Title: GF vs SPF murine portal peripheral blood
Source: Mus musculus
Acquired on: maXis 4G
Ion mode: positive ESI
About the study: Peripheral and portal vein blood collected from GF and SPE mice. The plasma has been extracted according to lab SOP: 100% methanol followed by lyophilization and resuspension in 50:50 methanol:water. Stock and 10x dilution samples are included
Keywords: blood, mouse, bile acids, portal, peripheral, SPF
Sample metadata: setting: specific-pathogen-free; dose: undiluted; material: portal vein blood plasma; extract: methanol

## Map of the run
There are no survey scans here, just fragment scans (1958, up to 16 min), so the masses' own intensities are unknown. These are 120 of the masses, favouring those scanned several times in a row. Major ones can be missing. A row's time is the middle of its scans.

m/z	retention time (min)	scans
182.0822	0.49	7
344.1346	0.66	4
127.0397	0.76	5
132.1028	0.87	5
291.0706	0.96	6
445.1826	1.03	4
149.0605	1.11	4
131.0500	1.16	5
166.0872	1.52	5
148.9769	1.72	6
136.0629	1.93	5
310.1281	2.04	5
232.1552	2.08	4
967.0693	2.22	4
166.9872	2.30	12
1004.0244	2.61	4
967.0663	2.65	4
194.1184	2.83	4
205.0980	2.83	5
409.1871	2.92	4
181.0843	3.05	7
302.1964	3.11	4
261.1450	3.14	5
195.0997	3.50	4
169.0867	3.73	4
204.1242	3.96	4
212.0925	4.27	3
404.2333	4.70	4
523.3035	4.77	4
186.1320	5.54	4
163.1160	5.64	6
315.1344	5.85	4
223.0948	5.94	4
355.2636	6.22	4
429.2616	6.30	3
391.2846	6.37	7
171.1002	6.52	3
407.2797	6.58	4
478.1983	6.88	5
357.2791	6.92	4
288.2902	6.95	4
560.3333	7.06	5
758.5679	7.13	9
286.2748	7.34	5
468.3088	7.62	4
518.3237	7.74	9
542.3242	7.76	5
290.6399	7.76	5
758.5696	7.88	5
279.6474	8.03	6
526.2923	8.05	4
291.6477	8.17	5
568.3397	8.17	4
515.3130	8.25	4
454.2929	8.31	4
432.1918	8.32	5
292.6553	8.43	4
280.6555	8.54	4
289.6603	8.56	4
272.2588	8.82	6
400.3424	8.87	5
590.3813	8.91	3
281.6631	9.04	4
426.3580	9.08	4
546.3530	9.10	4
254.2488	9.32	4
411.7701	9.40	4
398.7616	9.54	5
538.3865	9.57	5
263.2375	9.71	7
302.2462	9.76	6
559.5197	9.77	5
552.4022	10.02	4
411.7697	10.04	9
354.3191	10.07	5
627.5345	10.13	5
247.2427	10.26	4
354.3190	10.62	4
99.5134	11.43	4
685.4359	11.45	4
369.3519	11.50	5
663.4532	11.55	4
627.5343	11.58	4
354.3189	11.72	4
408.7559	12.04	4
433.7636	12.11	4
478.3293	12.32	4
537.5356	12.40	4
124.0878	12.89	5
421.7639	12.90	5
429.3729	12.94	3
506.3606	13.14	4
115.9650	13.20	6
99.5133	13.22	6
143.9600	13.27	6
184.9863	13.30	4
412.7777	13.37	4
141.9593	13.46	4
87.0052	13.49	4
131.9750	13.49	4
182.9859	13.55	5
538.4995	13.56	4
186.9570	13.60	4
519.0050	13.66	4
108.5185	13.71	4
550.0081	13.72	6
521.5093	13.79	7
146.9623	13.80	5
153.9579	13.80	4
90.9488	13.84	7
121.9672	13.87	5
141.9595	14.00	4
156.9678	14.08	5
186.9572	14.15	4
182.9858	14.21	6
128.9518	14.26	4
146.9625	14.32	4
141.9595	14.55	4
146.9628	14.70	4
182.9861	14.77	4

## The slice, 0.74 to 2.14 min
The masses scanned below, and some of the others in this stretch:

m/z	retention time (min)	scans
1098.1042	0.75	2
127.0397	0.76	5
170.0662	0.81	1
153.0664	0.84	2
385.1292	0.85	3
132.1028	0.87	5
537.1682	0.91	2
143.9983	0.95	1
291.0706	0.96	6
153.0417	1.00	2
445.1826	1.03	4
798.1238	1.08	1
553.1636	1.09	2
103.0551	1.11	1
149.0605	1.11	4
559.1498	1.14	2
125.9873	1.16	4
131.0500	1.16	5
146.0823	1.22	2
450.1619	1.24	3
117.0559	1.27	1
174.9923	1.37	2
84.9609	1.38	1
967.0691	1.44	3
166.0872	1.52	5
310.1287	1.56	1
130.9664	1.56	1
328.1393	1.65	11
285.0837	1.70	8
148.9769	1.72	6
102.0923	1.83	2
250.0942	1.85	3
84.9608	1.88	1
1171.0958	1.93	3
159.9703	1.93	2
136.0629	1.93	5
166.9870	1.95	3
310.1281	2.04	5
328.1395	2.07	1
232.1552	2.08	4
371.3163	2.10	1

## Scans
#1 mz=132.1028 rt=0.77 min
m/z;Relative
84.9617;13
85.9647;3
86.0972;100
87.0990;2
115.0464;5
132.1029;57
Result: [M+H]+ of C6H13NO2; a weak lead is Leucine, CC(C)CC(N)C(=O)O or something close to it.
Fragment ions: 86.0972 C5H12N+ loss of CH2O2 | 132.1029 C6H14NO2+ (precursor)

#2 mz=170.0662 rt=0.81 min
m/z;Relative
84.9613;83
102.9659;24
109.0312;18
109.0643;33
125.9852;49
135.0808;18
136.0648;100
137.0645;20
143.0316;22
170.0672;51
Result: No confident match or formula.

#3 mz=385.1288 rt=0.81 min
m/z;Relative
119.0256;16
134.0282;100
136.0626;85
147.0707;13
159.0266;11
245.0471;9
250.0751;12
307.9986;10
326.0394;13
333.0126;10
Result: Tentatively S-adenosylhomocysteine, Nc1ncnc2c1ncn2C1OC(CSCCC(N)C(=O)O)C(O)C1O (C14H20N6O5S, [M+H]+). Class: 5'-deoxyribonucleosides.
Structure candidates for C14H20N6O5S [M+H]+, most likely first: S-adenosylhomocysteine, Nc1ncnc2c1ncn2C1OC(CSCCC(N)C(=O)O)C(O)C1O (0.56) | Nc1ncnc2c1ncn2C1OC(C(S)CCC(N)C(=O)O)C(O)C1O (0.03) | none of these (0.41)
Fragment ions: 134.0282 C4H8NO2S+ | 136.0626 C5H6N5+ | 147.0707 C4H11N4S+

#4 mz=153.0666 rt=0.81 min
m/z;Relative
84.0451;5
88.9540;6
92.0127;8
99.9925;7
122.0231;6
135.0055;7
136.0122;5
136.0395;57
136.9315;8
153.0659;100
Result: Likely formula C7H8N2O2 ([M+H]+, ion C7H9N2O2+).
Structure candidates for C7H8N2O2 [M+H]+, most likely first: N1-Methyl-4-pyridone-3-carboxamide, Cn1ccc(=O)c(C(N)=O)c1 (0.33) | none of these (0.67)
Fragment ions: 84.0451 C4H6NO+ loss of C3H3NO | 136.0395 C7H6NO2+ loss of NH3 | 153.0659 C7H9N2O2+ (precursor)

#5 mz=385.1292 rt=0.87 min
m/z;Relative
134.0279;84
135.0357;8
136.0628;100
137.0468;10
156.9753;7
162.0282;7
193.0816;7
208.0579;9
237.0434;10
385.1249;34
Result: Likely S-adenosylhomocysteine, Nc1ncnc2c1ncn2C1OC(CSCCC(N)C(=O)O)C(O)C1O (C14H20N6O5S, [M+H]+). Class: 5'-deoxyribonucleosides.
Structure candidates for C14H20N6O5S [M+H]+, most likely first: S-adenosylhomocysteine, Nc1ncnc2c1ncn2C1OC(CSCCC(N)C(=O)O)C(O)C1O (0.80) | Nc1ncnc2c1N=NC2C1OC(CSCCC(N)C(=O)O)C(O)C1O (0.07) | none of these (0.13)
Fragment ions: 134.0279 C4H8NO2S+ | 136.0628 C5H6N5+ protonated adenine | 137.0468 C5H5N4O+

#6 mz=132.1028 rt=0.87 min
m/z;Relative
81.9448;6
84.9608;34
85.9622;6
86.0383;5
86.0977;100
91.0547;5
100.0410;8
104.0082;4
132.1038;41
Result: [M+H]+ of C6H13NO2; a weak lead is Leucine, CC(C)CC(N)C(=O)O or something close to it. Class: Carboxylic acids and derivatives. A better scan would help confirm this.
Fragment ions: 86.0977 C5H12N+ loss of CH2O2 | 132.1038 C6H14NO2+ (precursor)

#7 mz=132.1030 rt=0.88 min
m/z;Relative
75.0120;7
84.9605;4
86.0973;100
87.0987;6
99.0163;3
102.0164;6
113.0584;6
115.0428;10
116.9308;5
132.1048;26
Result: [M+H]+ of C6H13NO2; a weak lead is Leucine, CC(C)CC(N)C(=O)O or something close to it.
Fragment ions: 86.0973 C5H12N+ loss of CH2O2

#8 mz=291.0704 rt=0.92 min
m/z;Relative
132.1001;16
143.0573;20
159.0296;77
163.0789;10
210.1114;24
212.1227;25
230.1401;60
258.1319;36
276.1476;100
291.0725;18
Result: Best ion formula, uncertain: C10H12N4NaO5+. A better scan would help confirm this. Much of the strong signal is not assigned to this ion.

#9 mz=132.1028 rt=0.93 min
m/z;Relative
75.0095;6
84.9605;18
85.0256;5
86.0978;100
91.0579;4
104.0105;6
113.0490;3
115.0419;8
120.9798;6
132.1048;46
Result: Best ion formula, uncertain: C6H14NO2+. A better scan would help confirm this.
Structure candidates for C6H13NO2 [M+H]+, most likely first: Leucine, CC(C)CC(N)C(=O)O (0.11) | Isoleucine, CCC(C)C(N)C(=O)O (0.03) | none of these (0.86)
Fragment ions: 86.0978 C5H12N+ loss of CH2O2

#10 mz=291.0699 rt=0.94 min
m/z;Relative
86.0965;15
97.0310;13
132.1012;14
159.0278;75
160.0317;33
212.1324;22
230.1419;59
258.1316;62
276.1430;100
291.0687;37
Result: Best ion formula, uncertain: C10H12N4NaO5+. A better scan would help confirm this. Much of the strong signal is not assigned to this ion.

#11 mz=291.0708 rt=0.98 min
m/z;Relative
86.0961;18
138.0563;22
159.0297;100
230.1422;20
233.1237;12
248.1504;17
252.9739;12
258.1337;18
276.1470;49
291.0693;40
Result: Best ion formula, uncertain: C10H12N4NaO5+. A better scan would help confirm this.

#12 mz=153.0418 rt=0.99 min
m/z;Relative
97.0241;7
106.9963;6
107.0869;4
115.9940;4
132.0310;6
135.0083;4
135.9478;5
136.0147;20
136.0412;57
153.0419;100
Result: Ion formula C5H5N4O2+; adduct and structure open. A better scan would help confirm this.

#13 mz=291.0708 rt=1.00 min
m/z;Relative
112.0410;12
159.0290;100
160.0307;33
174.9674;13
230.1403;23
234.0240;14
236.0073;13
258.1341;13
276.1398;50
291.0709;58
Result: Best ion formula, uncertain: C10H12N4NaO5+. A better scan would help confirm this. Much of the strong signal is not assigned to this ion.

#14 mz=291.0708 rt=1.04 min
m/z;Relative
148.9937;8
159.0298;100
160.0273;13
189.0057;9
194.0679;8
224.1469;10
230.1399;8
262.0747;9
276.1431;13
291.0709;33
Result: Best ion formula, uncertain: C10H12N4NaO5+.
Structure candidates for C10H12N4O5 [M+Na]+, most likely first: Inosine, O=c1nc[nH]c2c1ncn2C1OC(CO)C(O)C1O (0.36) | none of these (0.64)

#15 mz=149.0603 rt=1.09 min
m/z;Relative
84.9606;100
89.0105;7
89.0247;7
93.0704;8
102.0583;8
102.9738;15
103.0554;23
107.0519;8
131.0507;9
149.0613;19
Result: Ion formula C9H9O2+; adduct and structure open. A better scan would help confirm this. Much of the strong signal is not assigned to this ion.

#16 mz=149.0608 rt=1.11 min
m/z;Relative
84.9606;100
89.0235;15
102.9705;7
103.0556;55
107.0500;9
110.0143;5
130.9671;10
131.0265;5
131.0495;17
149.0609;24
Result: Ion formula C9H9O2+; adduct and structure open. A better scan would help confirm this. Much of the strong signal is not assigned to this ion.

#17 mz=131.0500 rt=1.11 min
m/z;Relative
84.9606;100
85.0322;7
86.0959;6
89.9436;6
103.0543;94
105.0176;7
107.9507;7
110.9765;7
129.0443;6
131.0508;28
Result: Best ion formula, uncertain: C9H7O+. A better scan would help confirm this.

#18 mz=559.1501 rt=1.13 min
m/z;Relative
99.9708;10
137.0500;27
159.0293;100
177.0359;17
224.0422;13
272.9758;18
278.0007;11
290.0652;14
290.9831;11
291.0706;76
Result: Best ion formula, uncertain: C20H24N8NaO10+. Another ion of the same compound would help confirm this.
Fragment ions: 290.9831 C4H4N4NaO10+

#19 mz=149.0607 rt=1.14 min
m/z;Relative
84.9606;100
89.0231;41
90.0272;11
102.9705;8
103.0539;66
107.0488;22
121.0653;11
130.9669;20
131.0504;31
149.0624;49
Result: Likely formula C9H8O2 ([M+H]+, ion C9H9O2+).

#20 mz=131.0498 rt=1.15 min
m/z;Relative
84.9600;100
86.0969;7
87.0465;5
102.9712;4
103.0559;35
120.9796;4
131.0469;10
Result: Comes out with scan 19, and the two masses fit one molecule, C9H8O2, as [M+H]+ there and [M+H-H2O]+ here. That would make the ion C9H7O+.

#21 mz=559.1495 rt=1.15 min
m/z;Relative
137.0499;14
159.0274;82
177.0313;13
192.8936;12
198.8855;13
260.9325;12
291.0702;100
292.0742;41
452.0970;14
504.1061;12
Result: Best ion formula, uncertain: C20H24N8NaO10+. Another ion of the same compound would help confirm this.

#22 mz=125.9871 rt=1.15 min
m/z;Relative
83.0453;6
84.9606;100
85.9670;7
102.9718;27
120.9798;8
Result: Likely iron adduct ion: FeC3H6N2+.

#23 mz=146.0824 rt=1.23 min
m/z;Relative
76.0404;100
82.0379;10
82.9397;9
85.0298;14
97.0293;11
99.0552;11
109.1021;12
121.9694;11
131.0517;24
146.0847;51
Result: Small ions: 85.0298 C4H5O2+, 76.0404 C2H6NO2+.

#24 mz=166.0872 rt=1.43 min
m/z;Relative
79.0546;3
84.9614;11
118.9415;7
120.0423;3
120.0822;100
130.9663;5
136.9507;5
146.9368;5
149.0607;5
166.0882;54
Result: Likely formula C9H11NO2 ([M+H]+, ion C9H12NO2+).
Structure candidates, most likely first: Cinnamic acid, O=C(O)C=Cc1ccccc1 as [M+NH4]+ (0.13) | Phenylalanine, NC(Cc1ccccc1)C(=O)O as [M+H]+ (0.12) | none of these (0.75)
Fragment ions: 120.0822 C8H10N+ loss of CH2O2 | 149.0607 C9H9O2+ loss of NH3 | 166.0882 C9H12NO2+ (precursor)

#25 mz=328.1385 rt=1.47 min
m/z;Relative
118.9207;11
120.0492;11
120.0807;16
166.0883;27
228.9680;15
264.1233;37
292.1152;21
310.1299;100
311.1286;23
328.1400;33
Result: Ion formula C15H22NO7+; adduct and structure open.
Fragment ions: 120.0807 C8H10N+ | 166.0883 C9H12NO2+ loss of C6H10O5 | 264.1233 C14H18NO4+ loss of CH2O2 + H2O | 310.1299 C15H20NO6+ loss of H2O | 328.1400 C15H22NO7+ (precursor)

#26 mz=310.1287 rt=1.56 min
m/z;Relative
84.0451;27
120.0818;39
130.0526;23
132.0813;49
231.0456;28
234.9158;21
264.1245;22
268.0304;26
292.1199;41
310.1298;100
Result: Best ion formula, uncertain: C15H20NO6+.

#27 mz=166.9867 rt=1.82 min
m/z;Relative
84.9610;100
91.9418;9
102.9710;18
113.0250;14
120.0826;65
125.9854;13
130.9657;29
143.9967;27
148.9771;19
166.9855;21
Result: Likely inorganic or metal-containing ion.

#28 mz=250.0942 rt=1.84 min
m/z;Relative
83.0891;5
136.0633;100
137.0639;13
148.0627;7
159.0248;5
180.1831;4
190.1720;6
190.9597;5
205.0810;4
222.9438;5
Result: Ion formula C10H12N5O3+; adduct and structure open. A better scan would help confirm this.
Fragment ions: 136.0633 C5H6N5+ loss of C5H6O3 | 148.0627 C6H6N5+ loss of C4H6O3

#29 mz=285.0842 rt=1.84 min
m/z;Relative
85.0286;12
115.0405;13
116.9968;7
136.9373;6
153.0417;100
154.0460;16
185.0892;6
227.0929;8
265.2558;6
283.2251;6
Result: Best ion formula, uncertain: C10H13N4O6+.
Fragment ions: 85.0286 C4H5O2+ | 115.0405 C5H7O3+ loss of C5H6N4O3 | 153.0417 C5H5N4O2+ loss of C5H8O4

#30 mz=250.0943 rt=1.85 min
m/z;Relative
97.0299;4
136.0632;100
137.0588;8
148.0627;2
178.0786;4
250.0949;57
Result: Ion formula C10H12N5O3+; adduct and structure open.
Fragment ions: 136.0632 C5H6N5+ loss of C5H6O3 | 250.0949 C10H12N5O3+ (precursor)

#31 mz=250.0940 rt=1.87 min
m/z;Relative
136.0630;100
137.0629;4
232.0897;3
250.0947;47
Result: Ion formula C10H12N5O3+; adduct and structure open.
Fragment ions: 136.0630 C5H6N5+ loss of C5H6O3 | 250.0947 C10H12N5O3+ (precursor)

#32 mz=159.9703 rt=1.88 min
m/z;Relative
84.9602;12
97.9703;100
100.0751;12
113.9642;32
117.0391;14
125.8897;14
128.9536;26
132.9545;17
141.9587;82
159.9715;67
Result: Best ion formula, uncertain: C4H2NO4S+.

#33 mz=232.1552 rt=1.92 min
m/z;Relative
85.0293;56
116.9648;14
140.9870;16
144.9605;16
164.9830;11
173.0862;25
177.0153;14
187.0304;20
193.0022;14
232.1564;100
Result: Best ion formula, uncertain: C11H22NO4+.

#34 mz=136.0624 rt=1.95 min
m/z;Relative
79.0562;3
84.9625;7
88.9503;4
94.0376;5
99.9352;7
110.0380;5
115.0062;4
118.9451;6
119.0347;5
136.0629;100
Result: Best ion formula, uncertain: C5H6N5+.

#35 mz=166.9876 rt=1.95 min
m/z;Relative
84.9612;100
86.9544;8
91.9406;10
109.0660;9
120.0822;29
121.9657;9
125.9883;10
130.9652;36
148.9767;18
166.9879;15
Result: Likely inorganic or metal-containing ion.

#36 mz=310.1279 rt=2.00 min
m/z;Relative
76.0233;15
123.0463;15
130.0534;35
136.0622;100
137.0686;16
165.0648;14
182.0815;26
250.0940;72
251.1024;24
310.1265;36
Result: No annotation.

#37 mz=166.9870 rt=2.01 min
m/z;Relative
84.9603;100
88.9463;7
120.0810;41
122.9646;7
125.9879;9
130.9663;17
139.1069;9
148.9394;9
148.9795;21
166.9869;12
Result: Likely inorganic or metal-containing ion.

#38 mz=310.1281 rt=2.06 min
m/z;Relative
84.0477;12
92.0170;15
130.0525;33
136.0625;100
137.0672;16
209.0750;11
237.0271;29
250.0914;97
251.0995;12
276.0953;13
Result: No confident match or formula.

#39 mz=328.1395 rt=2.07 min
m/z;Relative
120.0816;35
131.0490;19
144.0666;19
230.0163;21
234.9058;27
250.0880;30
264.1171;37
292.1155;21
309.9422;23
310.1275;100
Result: Best ion formula, uncertain: C15H22NO7+. Much of the strong signal is not assigned to this ion.

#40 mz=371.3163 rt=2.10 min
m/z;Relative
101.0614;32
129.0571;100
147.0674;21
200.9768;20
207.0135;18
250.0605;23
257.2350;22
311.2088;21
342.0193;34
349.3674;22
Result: Best ion formula, uncertain: C22H43O4+. Much of the strong signal is not assigned to this ion.

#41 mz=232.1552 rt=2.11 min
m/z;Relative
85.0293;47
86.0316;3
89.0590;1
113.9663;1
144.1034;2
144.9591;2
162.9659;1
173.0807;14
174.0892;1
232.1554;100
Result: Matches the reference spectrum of CAR 4:0: C11H21NO4, ion [M+H]+. Compound class: acylcarnitine.
Fragment ions: 85.0293 C4H5O2+ loss of C7H17NO2 | 144.1034 C7H14NO2+ loss of C4H8O2 | 232.1554 C11H22NO4+ (precursor)

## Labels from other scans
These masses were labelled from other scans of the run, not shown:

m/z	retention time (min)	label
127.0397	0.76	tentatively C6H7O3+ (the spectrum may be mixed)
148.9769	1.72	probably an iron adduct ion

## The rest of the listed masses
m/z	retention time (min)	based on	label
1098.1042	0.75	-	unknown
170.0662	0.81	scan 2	unknown
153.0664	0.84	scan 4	probably C7H8N2O2 [M+H]+
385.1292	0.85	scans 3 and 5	likely S-adenosylhomocysteine, C14H20N6O5S [M+H]+
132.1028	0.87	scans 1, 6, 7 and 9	tentatively Leucine or an isomer, C6H13NO2 [M+H]+
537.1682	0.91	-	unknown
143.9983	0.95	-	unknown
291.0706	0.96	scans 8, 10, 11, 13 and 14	tentatively C10H12N4NaO5+ (the spectrum may be mixed)
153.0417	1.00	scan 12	probably C5H5N4O2+
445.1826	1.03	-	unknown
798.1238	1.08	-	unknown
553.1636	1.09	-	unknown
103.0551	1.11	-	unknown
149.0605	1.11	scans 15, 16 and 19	probably C9H8O2 [M+H]+
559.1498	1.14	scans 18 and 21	tentatively C20H24N8NaO10+
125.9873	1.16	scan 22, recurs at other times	probably an iron adduct ion (perhaps background, or a peak's tail)
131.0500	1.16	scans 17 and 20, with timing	probably [M+H-H2O]+ of the molecule that gives 149.0605 (C9H8O2)
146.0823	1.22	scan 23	unknown
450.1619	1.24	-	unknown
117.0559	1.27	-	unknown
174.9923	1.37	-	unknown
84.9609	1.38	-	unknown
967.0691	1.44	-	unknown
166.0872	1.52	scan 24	probably C9H11NO2 [M+H]+
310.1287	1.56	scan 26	tentatively C15H20NO6+
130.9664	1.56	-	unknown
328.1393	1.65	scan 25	C15H22NO7+
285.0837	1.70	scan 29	tentatively C10H13N4O6+
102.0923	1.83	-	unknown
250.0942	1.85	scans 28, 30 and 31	probably C10H12N5O3+
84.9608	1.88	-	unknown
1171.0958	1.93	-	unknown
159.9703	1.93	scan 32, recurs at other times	tentatively C4H2NO4S+ (perhaps background, or a peak's tail)
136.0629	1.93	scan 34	tentatively C5H6N5+
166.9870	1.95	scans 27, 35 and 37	probably an inorganic or metal-containing ion
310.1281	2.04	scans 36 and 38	unknown
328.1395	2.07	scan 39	tentatively C15H22NO7+ (the spectrum may be mixed)
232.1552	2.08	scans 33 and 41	putatively CAR 4:0, C11H21NO4 [M+H]+
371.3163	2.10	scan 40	tentatively C22H43O4+ (the spectrum may be mixed)

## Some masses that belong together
- At 1.11 min, 2 masses probably come from one molecule, C9H8O2: 149.0605 [M+H]+ and 131.0500 [M+H-H2O]+.